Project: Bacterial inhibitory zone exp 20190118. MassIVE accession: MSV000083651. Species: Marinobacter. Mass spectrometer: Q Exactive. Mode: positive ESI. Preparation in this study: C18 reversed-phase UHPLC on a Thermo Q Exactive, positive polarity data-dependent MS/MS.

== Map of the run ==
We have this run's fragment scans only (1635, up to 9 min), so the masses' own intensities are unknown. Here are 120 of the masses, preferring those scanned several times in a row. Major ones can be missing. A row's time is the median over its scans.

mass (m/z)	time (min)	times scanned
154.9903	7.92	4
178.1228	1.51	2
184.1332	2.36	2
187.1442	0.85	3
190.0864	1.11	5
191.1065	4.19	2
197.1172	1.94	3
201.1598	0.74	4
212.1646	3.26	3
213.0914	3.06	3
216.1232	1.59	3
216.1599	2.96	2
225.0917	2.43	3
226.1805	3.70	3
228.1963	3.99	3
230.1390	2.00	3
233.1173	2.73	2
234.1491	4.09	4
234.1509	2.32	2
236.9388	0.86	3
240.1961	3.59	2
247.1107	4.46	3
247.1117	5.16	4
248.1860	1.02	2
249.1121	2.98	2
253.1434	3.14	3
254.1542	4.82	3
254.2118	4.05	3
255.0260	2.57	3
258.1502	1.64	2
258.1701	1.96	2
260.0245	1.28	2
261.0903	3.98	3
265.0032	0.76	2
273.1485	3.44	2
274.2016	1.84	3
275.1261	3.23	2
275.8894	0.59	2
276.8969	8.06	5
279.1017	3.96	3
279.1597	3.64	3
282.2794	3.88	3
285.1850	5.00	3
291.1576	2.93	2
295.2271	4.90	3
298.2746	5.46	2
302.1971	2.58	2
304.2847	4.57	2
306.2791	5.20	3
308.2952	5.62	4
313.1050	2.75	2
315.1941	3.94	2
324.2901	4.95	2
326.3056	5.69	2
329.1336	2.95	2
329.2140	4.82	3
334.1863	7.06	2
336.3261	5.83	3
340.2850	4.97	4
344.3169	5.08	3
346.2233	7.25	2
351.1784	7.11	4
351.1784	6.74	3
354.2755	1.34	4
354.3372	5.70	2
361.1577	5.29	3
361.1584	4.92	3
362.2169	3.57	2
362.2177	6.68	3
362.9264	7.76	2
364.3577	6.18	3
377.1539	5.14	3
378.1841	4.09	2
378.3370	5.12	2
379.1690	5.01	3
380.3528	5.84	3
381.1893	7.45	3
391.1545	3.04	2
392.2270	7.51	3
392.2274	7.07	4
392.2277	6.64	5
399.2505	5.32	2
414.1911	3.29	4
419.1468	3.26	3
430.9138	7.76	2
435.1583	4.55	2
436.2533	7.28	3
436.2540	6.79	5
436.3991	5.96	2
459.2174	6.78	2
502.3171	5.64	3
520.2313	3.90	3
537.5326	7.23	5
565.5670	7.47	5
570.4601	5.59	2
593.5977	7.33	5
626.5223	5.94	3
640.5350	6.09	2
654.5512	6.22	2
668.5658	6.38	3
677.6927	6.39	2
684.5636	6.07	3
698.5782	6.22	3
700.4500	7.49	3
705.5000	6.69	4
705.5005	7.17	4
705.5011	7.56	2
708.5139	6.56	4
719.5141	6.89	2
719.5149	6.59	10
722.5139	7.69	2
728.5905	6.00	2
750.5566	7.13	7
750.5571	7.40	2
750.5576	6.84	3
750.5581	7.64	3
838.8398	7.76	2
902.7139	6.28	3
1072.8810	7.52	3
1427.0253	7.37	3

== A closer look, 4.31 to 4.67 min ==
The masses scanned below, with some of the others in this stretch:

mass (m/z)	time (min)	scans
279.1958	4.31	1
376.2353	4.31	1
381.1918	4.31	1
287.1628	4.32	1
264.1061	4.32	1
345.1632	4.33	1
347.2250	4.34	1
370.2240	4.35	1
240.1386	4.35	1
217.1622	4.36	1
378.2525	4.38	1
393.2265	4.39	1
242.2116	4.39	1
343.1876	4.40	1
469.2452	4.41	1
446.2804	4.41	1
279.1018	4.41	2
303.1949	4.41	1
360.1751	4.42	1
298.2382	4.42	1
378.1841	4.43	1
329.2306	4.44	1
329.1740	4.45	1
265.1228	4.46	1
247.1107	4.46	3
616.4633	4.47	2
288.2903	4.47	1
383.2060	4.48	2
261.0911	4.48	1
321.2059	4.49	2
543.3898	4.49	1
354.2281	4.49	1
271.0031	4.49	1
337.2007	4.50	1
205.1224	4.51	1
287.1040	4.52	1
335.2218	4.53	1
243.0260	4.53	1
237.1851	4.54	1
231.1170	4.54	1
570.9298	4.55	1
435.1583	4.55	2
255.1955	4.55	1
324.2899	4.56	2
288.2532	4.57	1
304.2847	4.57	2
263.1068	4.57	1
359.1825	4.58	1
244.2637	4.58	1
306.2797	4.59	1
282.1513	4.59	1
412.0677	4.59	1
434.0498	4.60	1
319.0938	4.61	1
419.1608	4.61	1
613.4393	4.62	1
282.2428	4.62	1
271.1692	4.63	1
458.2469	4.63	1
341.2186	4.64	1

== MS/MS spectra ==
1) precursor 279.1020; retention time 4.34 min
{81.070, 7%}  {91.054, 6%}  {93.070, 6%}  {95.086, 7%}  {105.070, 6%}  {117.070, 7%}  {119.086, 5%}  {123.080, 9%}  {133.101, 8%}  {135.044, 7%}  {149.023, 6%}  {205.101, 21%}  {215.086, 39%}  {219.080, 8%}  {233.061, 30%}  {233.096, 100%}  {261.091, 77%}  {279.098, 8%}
The ion is C18H15O3+.
Annotated peaks:
  81.070: C6H9+ (loss of C12H6O3)
  91.054: C7H7+ (loss of C11H8O3)
  93.070: C7H9+ (loss of C11H6O3)
  105.070: C8H9+ (loss of C10H6O3)
  117.070: C9H9+ (loss of C9H6O3)
  135.044: C8H7O2+ (loss of C10H8O)
  149.023: C8H5O3+ (loss of C10H10)
  205.101: C16H13+ (loss of C2H2O3)
  215.086: C17H11+ (loss of CH2O2 + H2O)
  219.080: C16H11O+ (loss of C2H4O2)
  233.061: C16H9O2+ (loss of C2H6O)
  233.096: C17H13O+ (loss of CH2O2)
  261.091: C18H13O2+ (loss of H2O)

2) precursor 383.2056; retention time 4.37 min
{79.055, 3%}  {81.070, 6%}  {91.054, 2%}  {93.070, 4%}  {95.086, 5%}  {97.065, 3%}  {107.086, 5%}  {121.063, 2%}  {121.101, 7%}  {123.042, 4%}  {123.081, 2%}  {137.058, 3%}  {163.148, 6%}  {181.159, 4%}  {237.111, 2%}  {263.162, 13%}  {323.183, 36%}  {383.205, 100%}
Precursor loses C2H4O2 to 323.183. Small ions: 163.148 C12H19+, 121.101 C9H13+, 107.086 C8H11+, 97.065 C6H9O+, 95.086 C7H11+, 93.070 C7H9+, 91.054 C7H7+, 81.070 C6H9+, 79.055 C6H7+.

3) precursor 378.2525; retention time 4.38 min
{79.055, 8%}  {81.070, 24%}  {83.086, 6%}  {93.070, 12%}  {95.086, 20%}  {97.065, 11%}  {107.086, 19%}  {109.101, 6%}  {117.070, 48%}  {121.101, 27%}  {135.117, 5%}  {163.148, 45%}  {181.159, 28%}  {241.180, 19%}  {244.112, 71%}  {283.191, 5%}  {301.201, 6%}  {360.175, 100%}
Small ions: 163.148 C12H19+, 121.101 C9H13+, 117.070 C9H9+, 109.101 C8H13+, 107.086 C8H11+, 95.086 C7H11+, 93.070 C7H9+, 83.086 C6H11+, 81.070 C6H9+, 79.055 C6H7+.

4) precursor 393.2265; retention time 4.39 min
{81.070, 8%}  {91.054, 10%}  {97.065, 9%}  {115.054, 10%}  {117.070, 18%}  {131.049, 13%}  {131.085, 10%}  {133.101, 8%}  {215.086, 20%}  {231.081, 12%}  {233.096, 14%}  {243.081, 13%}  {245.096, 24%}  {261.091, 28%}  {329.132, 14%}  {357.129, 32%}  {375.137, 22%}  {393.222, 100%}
Small ions: 133.101 C10H13+, 131.085 C10H11+, 117.070 C9H9+, 115.054 C9H7+, 97.065 C6H9O+, 91.054 C7H7+, 81.070 C6H9+.

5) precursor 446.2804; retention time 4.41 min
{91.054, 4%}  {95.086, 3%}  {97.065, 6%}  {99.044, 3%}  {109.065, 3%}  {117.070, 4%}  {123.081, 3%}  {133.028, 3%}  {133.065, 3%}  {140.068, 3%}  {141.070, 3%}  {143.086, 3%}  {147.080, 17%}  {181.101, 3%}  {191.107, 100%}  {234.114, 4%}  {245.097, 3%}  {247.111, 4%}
C28H36N3O2+; most likely C28H35N3O2 as [M+H]+. No structure assigned.
Annotated peaks:
  97.065: C6H9O+
  147.080: C10H11O+
  191.107: C12H15O2+
  247.111: C18H15O+ (loss of C10H21N3O)

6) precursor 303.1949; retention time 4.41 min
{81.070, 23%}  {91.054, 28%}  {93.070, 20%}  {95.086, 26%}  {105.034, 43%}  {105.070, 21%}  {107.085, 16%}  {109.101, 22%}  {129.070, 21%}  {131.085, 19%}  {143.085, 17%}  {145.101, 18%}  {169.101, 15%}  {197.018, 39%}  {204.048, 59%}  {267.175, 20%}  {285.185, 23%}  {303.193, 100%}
The ion is C19H27O3+.
Annotated peaks:
  81.070: C6H9+
  91.054: C7H7+
  93.070: C7H9+
  95.086: C7H11+
  105.034: C7H5O+ (loss of C12H22O2)
  105.070: C8H9+ (loss of C11H18O3)
  107.085: C8H11+ (loss of C11H16O3)
  109.101: C8H13+ (loss of C11H14O3)
  129.070: C10H9+ (loss of C9H18O3)
  131.085: C10H11+ (loss of C9H16O3)
  143.085: C11H11+ (loss of C8H16O3)
  145.101: C11H13+ (loss of C8H14O3)
  169.101: C13H13+ (loss of C6H14O3)
  267.175: C19H23O+ (loss of 2 H2O)
  285.185: C19H25O2+ (loss of H2O)
  303.193: C19H27O3+ precursor

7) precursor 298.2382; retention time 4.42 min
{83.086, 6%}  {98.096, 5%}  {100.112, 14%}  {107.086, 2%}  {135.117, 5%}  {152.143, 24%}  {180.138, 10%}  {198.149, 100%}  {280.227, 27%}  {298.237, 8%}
The ion is C17H32NO3+. Class: Fatty Acyls.
Annotated peaks:
  83.086: C6H11+
  98.096: C6H12N+
  100.112: C6H14N+ (loss of C11H18O3)
  135.117: C10H15+ (loss of C7H17NO3)
  152.143: C10H18N+ (loss of C7H14O3)
  180.138: C11H18NO+ (loss of C6H14O2)
  198.149: C11H20NO2+ (loss of C6H12O)
  280.227: C17H30NO2+ (loss of H2O)
  298.237: C17H32NO3+ precursor

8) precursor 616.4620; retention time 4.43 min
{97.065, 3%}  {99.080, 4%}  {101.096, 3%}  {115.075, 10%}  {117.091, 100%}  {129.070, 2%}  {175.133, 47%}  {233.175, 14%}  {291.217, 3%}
PPG (10), CC(O)COC(C)COC(C)COC(C)COC(C)COC(C)COC(C)COC(C)COC(C)COC(C)CO or a close isomer (C30H62O11, [M+NH4]+). Class: Organooxygen compounds.
Ranked candidates for C30H62O11 [M+NH4]+:
  PPG (10), CC(O)COC(C)COC(C)COC(C)COC(C)COC(C)COC(C)COC(C)COC(C)COC(C)CO (0.48)
  CC(O)COC(C)COC(C)COC(C)COC(C)COCC(C)OCC(C)OCC(C)OCC(C)OCC(C)O (0.10)
  not listed (0.42)
Annotated peaks:
  99.080: C6H11O+
  115.075: C6H11O2+
  117.091: C6H13O2+
  175.133: C9H19O3+
  233.175: C12H25O4+

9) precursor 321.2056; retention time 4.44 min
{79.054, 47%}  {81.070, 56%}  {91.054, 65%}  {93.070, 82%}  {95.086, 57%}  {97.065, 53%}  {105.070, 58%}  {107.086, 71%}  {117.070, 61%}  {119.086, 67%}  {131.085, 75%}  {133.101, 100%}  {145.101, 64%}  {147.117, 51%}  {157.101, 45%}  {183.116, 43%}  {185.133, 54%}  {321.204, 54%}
C19H29O4+; most likely C19H28O4 as [M+H]+. No structure assigned.
Annotated peaks:
  79.054: C6H7+
  81.070: C6H9+
  91.054: C7H7+
  93.070: C7H9+
  95.086: C7H11+
  97.065: C6H9O+
  105.070: C8H9+
  107.086: C8H11+
  117.070: C9H9+
  119.086: C9H11+
  131.085: C10H11+ (loss of C9H18O4)
  133.101: C10H13+ (loss of C9H16O4)
  145.101: C11H13+ (loss of C8H16O4)
  147.117: C11H15+ (loss of C8H14O4)
  157.101: C12H13+ (loss of C7H16O4)
  185.133: C14H17+ (loss of C5H12O4)
  321.204: C19H29O4+ precursor

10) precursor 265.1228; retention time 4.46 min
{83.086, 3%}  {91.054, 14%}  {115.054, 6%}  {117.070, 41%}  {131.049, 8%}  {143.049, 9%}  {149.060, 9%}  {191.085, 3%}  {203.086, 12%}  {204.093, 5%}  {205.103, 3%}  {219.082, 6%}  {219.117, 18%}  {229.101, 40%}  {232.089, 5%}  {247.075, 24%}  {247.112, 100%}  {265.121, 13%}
The ion is C18H17O2+.
Annotated peaks:
  91.054: C7H7+ (loss of C11H10O2)
  115.054: C9H7+ (loss of C9H10O2)
  117.070: C9H9+ (loss of C9H8O2)
  131.049: C9H7O+ (loss of C9H10O)
  143.049: C10H7O+ (loss of C8H10O)
  149.060: C9H9O2+ (loss of C9H8)
  203.086: C16H11+ (loss of C2H6O2)
  219.117: C17H15+ (loss of CH2O2)
  229.101: C18H13+ (loss of 2 H2O)
  247.112: C18H15O+ (loss of H2O)
  265.121: C18H17O2+ precursor

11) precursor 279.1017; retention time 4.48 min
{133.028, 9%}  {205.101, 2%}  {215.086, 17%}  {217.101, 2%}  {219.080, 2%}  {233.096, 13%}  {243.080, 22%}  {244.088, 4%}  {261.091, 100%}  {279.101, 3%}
C18H15O3+; most likely C18H14O3 as [M+H]+. No structure assigned.
Annotated peaks:
  133.028: C8H5O2+ (loss of C10H10O)
  215.086: C17H11+ (loss of CH2O2 + H2O)
  233.096: C17H13O+ (loss of CH2O2)
  243.080: C18H11O+ (loss of 2 H2O)
  261.091: C18H13O2+ (loss of H2O)
  279.101: C18H15O3+ precursor

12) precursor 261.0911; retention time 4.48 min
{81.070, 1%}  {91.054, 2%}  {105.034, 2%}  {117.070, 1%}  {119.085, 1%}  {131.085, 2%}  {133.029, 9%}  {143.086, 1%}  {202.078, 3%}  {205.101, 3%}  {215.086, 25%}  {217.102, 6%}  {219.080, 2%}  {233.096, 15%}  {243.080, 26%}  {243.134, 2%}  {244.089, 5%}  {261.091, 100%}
Appears at about the same time as scan 11, and together they fit one molecule, C18H14O3, as [M+H]+ there and [M+H-H2O]+ here. The ion is then C18H13O2+.
Annotated peaks:
  91.054: C7H7+ (loss of C11H6O2)
  105.034: C7H5O+ (loss of C11H8O)
  133.029: C8H5O2+ (loss of C10H8)
  202.078: C16H10+•
  205.101: C16H13+ (loss of C2O2)
  215.086: C17H11+ (loss of CH2O2)
  217.102: C17H13+ (loss of CO2)
  219.080: C16H11O+ (loss of C2H2O)
  233.096: C17H13O+ (loss of CO)
  243.080: C18H11O+ (loss of H2O)
  244.089: C18H12O+•
  261.091: C18H13O2+ precursor

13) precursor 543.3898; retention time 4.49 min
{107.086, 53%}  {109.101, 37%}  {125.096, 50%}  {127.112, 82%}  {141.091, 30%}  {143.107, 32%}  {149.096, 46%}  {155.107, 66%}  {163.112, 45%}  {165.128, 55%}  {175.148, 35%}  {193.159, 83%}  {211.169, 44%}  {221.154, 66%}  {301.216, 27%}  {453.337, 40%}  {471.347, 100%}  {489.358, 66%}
C30H55O8+; most likely C30H54O8 as [M+H]+. No structure assigned. Class: Prenol lipids.
Annotated peaks:
  107.086: C8H11+
  109.101: C8H13+
  125.096: C8H13O+
  127.112: C8H15O+
  141.091: C8H13O2+
  143.107: C8H15O2+
  149.096: C10H13O+
  155.107: C9H15O2+
  163.112: C11H15O+
  165.128: C11H17O+
  175.148: C13H19+
  193.159: C13H21O+
  211.169: C13H23O2+
  221.154: C14H21O2+
  453.337: C30H45O3+
  471.347: C30H47O4+
  489.358: C30H49O5+ (loss of 3 H2O)

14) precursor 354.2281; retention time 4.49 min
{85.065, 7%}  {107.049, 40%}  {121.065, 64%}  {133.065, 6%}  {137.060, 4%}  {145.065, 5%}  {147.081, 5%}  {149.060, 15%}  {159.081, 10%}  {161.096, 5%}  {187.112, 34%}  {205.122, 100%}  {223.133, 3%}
C19H32NO5+; most likely C19H28O5 as [M+NH4]+. No structure assigned.
Annotated peaks:
  85.065: C5H9O+
  107.049: C7H7O+
  121.065: C8H9O+
  133.065: C9H9O+
  137.060: C8H9O2+
  145.065: C10H9O+
  147.081: C10H11O+
  149.060: C9H9O2+
  159.081: C11H11O+
  161.096: C11H13O+ (loss of C8H19NO4)
  187.112: C13H15O+
  205.122: C13H17O2+ (loss of C6H15NO3)

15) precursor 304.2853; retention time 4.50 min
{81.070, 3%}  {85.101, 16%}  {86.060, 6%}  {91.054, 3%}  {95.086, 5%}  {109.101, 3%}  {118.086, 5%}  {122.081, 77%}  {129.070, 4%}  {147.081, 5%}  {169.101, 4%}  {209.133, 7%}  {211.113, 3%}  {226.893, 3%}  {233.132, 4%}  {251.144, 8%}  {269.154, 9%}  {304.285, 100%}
C17H38NO3+; most likely C17H37NO3 as [M+H]+. No structure assigned. This scan alone may not settle the call.
Ranked candidates for C17H37NO3 [M+H]+:
  N,N-bis(2-hydroxyethyl)tridecan-1-amine oxide, CCCCCCCCCCCCC[N+]([O-])(CCO)CCO (0.37)
  not listed (0.63)
Annotated peaks:
  85.101: C6H13+
  86.060: C4H8NO+
  95.086: C7H11+
  109.101: C8H13+
  118.086: C5H12NO2+ (loss of C12H26O)
  122.081: C4H12NO3+ (loss of C13H26)
  304.285: C17H38NO3+ precursor

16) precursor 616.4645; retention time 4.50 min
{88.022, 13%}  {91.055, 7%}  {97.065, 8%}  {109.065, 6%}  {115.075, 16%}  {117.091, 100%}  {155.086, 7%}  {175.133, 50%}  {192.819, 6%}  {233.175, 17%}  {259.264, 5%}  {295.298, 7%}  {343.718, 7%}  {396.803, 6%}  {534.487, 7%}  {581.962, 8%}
[M+NH4]+ of C30H62O11; probably PPG (10), CC(O)COC(C)COC(C)COC(C)COC(C)COC(C)COC(C)COC(C)COC(C)COC(C)CO or a near isomer. Class: Organooxygen compounds.
Ranked candidates for C30H62O11 [M+NH4]+:
  PPG (10), CC(O)COC(C)COC(C)COC(C)COC(C)COC(C)COC(C)COC(C)COC(C)COC(C)CO (0.45)
  CC(O)COC(C)COC(C)COC(C)COC(C)COCC(C)OCC(C)OCC(C)OCC(C)OCC(C)O (0.10)
  not listed (0.45)
Annotated peaks:
  91.055: C7H7+
  97.065: C6H9O+
  109.065: C7H9O+
  115.075: C6H11O2+
  117.091: C6H13O2+
  155.086: C12H11+
  175.133: C9H19O3+
  233.175: C12H25O4+
  259.264: C16H35O2+
  295.298: C20H39O+

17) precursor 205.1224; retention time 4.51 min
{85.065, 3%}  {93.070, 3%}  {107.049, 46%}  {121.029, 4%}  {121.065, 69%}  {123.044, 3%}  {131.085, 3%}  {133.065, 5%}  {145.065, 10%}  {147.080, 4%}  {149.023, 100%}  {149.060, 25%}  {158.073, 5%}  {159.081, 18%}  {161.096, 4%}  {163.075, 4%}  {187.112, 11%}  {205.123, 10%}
The ion is C13H17O2+.
Annotated peaks:
  107.049: C7H7O+ (loss of C6H10O)
  121.065: C8H9O+ (loss of C5H8O)
  133.065: C9H9O+ (loss of C4H8O)
  145.065: C10H9O+ (loss of C3H8O)
  147.080: C10H11O+ (loss of C3H6O)
  149.060: C9H9O2+ (loss of C4H8)
  159.081: C11H11O+ (loss of C2H6O)
  161.096: C11H13O+ (loss of C2H4O)
  187.112: C13H15O+ (loss of H2O)
  205.123: C13H17O2+ precursor

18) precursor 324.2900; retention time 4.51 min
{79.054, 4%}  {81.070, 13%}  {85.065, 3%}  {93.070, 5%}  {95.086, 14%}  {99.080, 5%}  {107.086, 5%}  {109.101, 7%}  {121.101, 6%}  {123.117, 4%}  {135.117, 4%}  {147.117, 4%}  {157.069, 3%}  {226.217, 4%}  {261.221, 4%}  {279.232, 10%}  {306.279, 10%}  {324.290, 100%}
The ion is C20H38NO2+.
Annotated peaks:
  79.054: C6H7+
  81.070: C6H9+
  85.065: C5H9O+
  93.070: C7H9+
  95.086: C7H11+
  99.080: C6H11O+
  107.086: C8H11+
  109.101: C8H13+
  121.101: C9H13+
  123.117: C9H15+
  135.117: C10H15+ (loss of C10H23NO2)
  147.117: C11H15+
  226.217: C14H28NO+ (loss of C6H10O)
  261.221: C18H29O+
  279.232: C18H31O2+ (loss of C2H7N)
  306.279: C20H36NO+ (loss of H2O)
  324.290: C20H38NO2+ precursor

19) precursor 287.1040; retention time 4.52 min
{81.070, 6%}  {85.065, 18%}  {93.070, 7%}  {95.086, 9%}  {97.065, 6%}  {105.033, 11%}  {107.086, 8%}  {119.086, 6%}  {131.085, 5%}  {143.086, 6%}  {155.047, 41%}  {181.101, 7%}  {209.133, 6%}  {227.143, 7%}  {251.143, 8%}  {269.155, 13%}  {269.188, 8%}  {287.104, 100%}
The ion is C18H16NaO2+. Another ion of the same compound would help confirm this.
Annotated peaks:
  81.070: C6H9+
  85.065: C5H9O+
  93.070: C7H9+ (loss of C11H7NaO2)
  95.086: C7H11+ (loss of C11H5NaO2)
  97.065: C6H9O+ (loss of C12H7NaO)
  105.033: C7H5O+ (loss of C11H11NaO)
  107.086: C8H11+ (loss of C10H5NaO2)
  119.086: C9H11+ (loss of C9H5NaO2)
  131.085: C10H11+ (loss of C8H5NaO2)
  143.086: C11H11+ (loss of C7H5NaO2)
  155.047: C9H8NaO+ (loss of C9H8O)
  181.101: C14H13+ (loss of C4H3NaO2)
  287.104: C18H16NaO2+ precursor

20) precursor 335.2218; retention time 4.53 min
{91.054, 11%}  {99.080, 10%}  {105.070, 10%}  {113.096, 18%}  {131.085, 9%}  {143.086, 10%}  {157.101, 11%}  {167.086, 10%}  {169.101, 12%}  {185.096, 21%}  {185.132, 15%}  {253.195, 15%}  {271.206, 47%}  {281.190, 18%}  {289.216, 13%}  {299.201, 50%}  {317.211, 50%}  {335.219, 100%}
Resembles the [M+H]+ spectrum of a known compound (CC(=O)OCC(=CC(=O)O)CCC1C(C=O)=CCC2C(C)(C)CCCC12C, m/z 377.2323); the precursor differs by -C2H2O. (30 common, 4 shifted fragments) Likely C20H30O4, observed as [M+H]+. Treat the relationship as a lead only.
Annotated peaks:
  91.054: C7H7+
  105.070: C8H9+
  131.085: C10H11+
  143.086: C11H11+ (loss of C9H20O4)
  157.101: C12H13+ (loss of C8H18O4)
  169.101: C13H13+
  253.195: C19H25+
  271.206: C19H27O+ (loss of CH2O2 + H2O)
  281.190: C20H25O+ (loss of 3 H2O)
  289.216: C19H29O2+ (loss of CH2O2)
  299.201: C20H27O2+ (loss of 2 H2O)
  317.211: C20H29O3+ (loss of H2O)
  335.219: C20H31O4+ precursor

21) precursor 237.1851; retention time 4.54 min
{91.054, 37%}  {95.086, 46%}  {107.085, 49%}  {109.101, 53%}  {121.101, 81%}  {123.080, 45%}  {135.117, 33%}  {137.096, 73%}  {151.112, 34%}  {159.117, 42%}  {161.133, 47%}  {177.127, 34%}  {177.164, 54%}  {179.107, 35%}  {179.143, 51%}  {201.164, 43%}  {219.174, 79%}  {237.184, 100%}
The ion is C15H25O2+. Class: Prenol lipids.
Annotated peaks:
  91.054: C7H7+ (loss of C8H18O2)
  95.086: C7H11+ (loss of C8H14O2)
  107.085: C8H11+ (loss of C7H14O2)
  109.101: C8H13+ (loss of C7H12O2)
  121.101: C9H13+ (loss of C6H12O2)
  123.080: C8H11O+ (loss of C7H14O)
  135.117: C10H15+ (loss of C5H10O2)
  137.096: C9H13O+ (loss of C6H12O)
  151.112: C10H15O+ (loss of C5H10O)
  159.117: C12H15+
  161.133: C12H17+ (loss of C3H8O2)
  177.127: C12H17O+ (loss of C3H8O)
  177.164: C13H21+ (loss of C2H4O2)
  179.107: C11H15O2+ (loss of C4H10)
  179.143: C12H19O+ (loss of C3H6O)
  201.164: C15H21+ (loss of 2 H2O)
  219.174: C15H23O+ (loss of H2O)
  237.184: C15H25O2+ precursor

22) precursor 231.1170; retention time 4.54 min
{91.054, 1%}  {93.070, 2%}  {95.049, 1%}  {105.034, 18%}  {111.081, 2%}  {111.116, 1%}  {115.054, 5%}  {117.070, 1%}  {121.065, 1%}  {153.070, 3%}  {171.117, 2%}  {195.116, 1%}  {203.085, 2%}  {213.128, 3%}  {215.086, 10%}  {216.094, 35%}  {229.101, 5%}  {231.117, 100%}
The ion is C18H15+.
Annotated peaks:
  93.070: C7H9+ (loss of C11H6)
  115.054: C9H7+ (loss of C9H8)
  153.070: C12H9+ (loss of C6H6)
  203.085: C16H11+ (loss of C2H4)
  215.086: C17H11+ (loss of CH4)
  216.094: C17H12+•
  231.117: C18H15+ precursor

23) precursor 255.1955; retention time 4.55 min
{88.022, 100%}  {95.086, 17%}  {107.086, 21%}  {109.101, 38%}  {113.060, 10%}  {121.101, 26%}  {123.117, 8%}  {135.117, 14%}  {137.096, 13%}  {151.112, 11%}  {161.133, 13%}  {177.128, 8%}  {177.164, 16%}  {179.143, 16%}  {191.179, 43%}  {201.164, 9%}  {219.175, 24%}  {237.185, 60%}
The ion is C15H27O3+.
Annotated peaks:
  95.086: C7H11+ (loss of C8H16O3)
  107.086: C8H11+ (loss of C7H16O3)
  109.101: C8H13+ (loss of C7H14O3)
  113.060: C6H9O2+ (loss of C9H18O)
  121.101: C9H13+ (loss of C6H14O3)
  123.117: C9H15+ (loss of C6H12O3)
  135.117: C10H15+ (loss of C5H12O3)
  137.096: C9H13O+ (loss of C6H14O2)
  151.112: C10H15O+ (loss of C5H12O2)
  161.133: C12H17+
  177.128: C12H17O+
  177.164: C13H21+ (loss of C2H6O3)
  179.143: C12H19O+ (loss of C3H8O2)
  191.179: C14H23+ (loss of CH2O2 + H2O)
  201.164: C15H21+ (loss of 3 H2O)
  219.175: C15H23O+ (loss of 2 H2O)
  237.185: C15H25O2+ (loss of H2O)

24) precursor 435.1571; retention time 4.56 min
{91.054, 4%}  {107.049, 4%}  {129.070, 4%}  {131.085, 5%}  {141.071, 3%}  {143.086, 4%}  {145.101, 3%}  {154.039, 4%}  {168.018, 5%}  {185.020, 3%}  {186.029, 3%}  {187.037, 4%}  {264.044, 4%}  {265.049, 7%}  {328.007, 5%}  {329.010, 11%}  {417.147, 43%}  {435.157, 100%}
Precursor loses H2O to 417.147. Small ions: 145.101 C11H13+, 143.086 C11H11+, 141.071 C11H9+, 131.085 C10H11+, 129.070 C10H9+, 91.054 C7H7+. Ranked ion formulas (unconfirmed): C27H24NaO4+ 0.29; C23H28ClO6+ 0.24.

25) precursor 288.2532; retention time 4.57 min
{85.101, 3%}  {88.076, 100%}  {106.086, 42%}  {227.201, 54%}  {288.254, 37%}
Lauryl diethanolamide, C16H33NO3, [M+H]+, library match (level 2). SMILES CCCCCCCCCCCC(=O)N(CCO)CCO Chain isomers are possible. Compound class: Fatty Acyls.
Annotated peaks:
  85.101: C6H13+
  88.076: C4H10NO+
  106.086: C4H12NO2+ (loss of C12H22O)
  227.201: C14H27O2+ (loss of C2H7NO)
  288.254: C16H34NO3+ precursor

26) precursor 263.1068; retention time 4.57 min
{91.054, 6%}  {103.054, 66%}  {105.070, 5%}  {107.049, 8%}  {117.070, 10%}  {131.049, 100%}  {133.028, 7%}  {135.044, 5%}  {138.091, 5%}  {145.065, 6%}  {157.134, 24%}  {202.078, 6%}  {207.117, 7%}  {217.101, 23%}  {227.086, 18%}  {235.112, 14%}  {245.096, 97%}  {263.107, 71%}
The ion is C18H15O2+.
Annotated peaks:
  91.054: C7H7+ (loss of C11H8O2)
  103.054: C8H7+ (loss of C10H8O2)
  105.070: C8H9+ (loss of C10H6O2)
  107.049: C7H7O+ (loss of C11H8O)
  117.070: C9H9+ (loss of C9H6O2)
  131.049: C9H7O+ (loss of C9H8O)
  133.028: C8H5O2+ (loss of C10H10)
  135.044: C8H7O2+ (loss of C10H8)
  145.065: C10H9O+ (loss of C8H6O)
  207.117: C16H15+ (loss of C2O2)
  217.101: C17H13+ (loss of CH2O2)
  227.086: C18H11+ (loss of 2 H2O)
  235.112: C17H15O+ (loss of CO)
  245.096: C18H13O+ (loss of H2O)
  263.107: C18H15O2+ precursor

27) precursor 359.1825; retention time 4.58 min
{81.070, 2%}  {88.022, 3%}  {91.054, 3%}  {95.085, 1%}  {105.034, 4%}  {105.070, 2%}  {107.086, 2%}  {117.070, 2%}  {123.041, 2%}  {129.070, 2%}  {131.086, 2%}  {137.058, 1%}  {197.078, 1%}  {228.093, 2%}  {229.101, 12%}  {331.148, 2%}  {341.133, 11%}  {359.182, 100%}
Best ion formula, uncertain: C19H28NaO5+.

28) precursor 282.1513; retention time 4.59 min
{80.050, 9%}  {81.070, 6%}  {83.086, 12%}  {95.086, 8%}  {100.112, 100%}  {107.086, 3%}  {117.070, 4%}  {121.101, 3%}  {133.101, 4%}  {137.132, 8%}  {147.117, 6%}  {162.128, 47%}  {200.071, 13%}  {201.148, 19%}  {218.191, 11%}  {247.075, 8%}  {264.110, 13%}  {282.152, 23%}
Small ions: 162.128 C11H16N+, 147.117 C11H15+, 137.132 C10H17+, 100.112 C6H14N+, 95.086 C7H11+, 83.086 C6H11+, 81.070 C6H9+, 80.050 C5H6N+. Ranked ion formulas (unconfirmed): C15H24NO2S+ 0.13.

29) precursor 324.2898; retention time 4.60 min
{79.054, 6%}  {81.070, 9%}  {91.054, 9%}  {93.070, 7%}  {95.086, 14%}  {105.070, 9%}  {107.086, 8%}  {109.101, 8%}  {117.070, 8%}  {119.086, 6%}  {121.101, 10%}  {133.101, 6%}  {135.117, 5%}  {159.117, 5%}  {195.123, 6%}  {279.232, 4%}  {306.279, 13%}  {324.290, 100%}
The ion is C20H38NO2+.
Annotated peaks:
  79.054: C6H7+
  81.070: C6H9+
  91.054: C7H7+
  93.070: C7H9+
  95.086: C7H11+
  105.070: C8H9+
  107.086: C8H11+
  109.101: C8H13+
  117.070: C9H9+
  119.086: C9H11+
  121.101: C9H13+
  133.101: C10H13+
  135.117: C10H15+ (loss of C10H23NO2)
  159.117: C12H15+
  279.232: C18H31O2+ (loss of C2H7N)
  306.279: C20H36NO+ (loss of H2O)
  324.290: C20H38NO2+ precursor

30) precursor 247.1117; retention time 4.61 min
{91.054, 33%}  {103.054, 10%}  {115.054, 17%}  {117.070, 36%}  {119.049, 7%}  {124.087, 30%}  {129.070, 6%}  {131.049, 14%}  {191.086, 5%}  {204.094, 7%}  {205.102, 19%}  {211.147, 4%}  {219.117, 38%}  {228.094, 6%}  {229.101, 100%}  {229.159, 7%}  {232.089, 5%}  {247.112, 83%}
The ion is C18H15O+.
Annotated peaks:
  91.054: C7H7+ (loss of C11H8O)
  103.054: C8H7+ (loss of C10H8O)
  115.054: C9H7+ (loss of C9H8O)
  117.070: C9H9+ (loss of C9H6O)
  119.049: C8H7O+ (loss of C10H8)
  129.070: C10H9+ (loss of C8H6O)
  131.049: C9H7O+ (loss of C9H8)
  191.086: C15H11+ (loss of C3H4O)
  205.102: C16H13+ (loss of C2H2O)
  219.117: C17H15+ (loss of CO)
  229.101: C18H13+ (loss of H2O)
  247.112: C18H15O+ precursor

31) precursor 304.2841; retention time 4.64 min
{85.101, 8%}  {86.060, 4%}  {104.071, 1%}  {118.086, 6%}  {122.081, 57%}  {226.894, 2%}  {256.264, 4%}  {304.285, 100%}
The ion is C17H38NO3+. Class: Organonitrogen compounds.
Annotated peaks:
  85.101: C6H13+
  86.060: C4H8NO+
  118.086: C5H12NO2+ (loss of C12H26O)
  122.081: C4H12NO3+ (loss of C13H26)
  256.264: C16H34NO+ (loss of CH4O2)
  304.285: C17H38NO3+ precursor

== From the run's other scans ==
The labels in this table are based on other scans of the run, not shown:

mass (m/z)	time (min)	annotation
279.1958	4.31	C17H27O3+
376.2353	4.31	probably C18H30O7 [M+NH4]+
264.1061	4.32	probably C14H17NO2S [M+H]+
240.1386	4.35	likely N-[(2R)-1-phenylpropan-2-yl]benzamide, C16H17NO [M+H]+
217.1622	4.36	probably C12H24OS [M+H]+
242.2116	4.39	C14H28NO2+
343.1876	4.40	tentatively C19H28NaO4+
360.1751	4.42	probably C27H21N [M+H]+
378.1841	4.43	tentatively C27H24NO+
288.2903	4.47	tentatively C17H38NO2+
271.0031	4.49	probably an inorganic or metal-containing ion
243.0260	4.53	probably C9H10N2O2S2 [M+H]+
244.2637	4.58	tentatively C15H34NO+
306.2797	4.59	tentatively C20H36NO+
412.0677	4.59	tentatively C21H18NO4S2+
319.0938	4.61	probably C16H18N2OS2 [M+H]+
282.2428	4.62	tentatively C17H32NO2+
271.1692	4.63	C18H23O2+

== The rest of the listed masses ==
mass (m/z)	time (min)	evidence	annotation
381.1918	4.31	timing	probably [M+Na]+ of the molecule that gives 376.2353 (C18H30O7)
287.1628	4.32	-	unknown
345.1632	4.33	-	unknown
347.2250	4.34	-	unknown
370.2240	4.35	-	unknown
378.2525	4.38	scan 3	unknown
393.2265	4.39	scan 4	unknown
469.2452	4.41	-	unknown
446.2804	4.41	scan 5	probably C28H35N3O2 [M+H]+
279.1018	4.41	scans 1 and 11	probably C18H14O3 [M+H]+
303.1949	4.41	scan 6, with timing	probably [M+H-H2O]+ of the molecule that gives 321.2059 (C19H28O4)
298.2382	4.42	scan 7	C17H32NO3+
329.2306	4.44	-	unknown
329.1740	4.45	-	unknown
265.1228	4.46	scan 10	C18H17O2+
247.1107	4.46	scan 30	C18H15O+
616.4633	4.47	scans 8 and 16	PPG (10) or an isomer, C30H62O11 [M+NH4]+, usually a lab contaminant
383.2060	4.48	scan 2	unknown
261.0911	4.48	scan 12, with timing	probably [M+H-H2O]+ of the molecule that gives 279.1018 (C18H14O3)
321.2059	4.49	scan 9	probably C19H28O4 [M+H]+
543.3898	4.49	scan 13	probably C30H54O8 [M+H]+
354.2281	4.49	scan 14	probably C19H28O5 [M+NH4]+
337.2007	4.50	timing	probably [M+H]+ of the molecule that gives 354.2281 (C19H28O5)
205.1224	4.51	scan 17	C13H17O2+
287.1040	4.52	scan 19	probably C18H16NaO2+
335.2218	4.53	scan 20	probably C20H30O4 [M+H]+
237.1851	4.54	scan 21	C15H25O2+
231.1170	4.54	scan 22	C18H15+
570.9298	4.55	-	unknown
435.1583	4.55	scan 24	unknown
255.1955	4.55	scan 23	C15H27O3+
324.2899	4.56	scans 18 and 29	C20H38NO2+
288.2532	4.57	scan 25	putatively Lauryl diethanolamide or an isomer, C16H33NO3 [M+H]+, usually a lab contaminant
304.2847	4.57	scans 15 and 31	probably C17H37NO3 [M+H]+
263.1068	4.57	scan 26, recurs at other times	C18H15O2+ (perhaps background, or a peak's tail)
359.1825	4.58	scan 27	tentatively C19H28NaO5+
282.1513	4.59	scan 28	unknown
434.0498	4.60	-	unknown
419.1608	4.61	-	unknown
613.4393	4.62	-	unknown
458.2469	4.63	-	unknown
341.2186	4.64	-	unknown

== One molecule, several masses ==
- At 4.31 min, 2 masses probably come from one molecule, C18H30O7: 376.2353 [M+NH4]+ and 381.1918 [M+Na]+.
- At 4.41 min, 2 masses probably come from one molecule, C18H14O3: 279.1018 [M+H]+ and 261.0911 [M+H-H2O]+.
- At 4.49 min, 2 masses probably come from one molecule, C19H28O4: 321.2059 [M+H]+ and 303.1949 [M+H-H2O]+.
- At 4.49 min, 2 masses probably come from one molecule, C19H28O5: 354.2281 [M+NH4]+ and 337.2007 [M+H]+.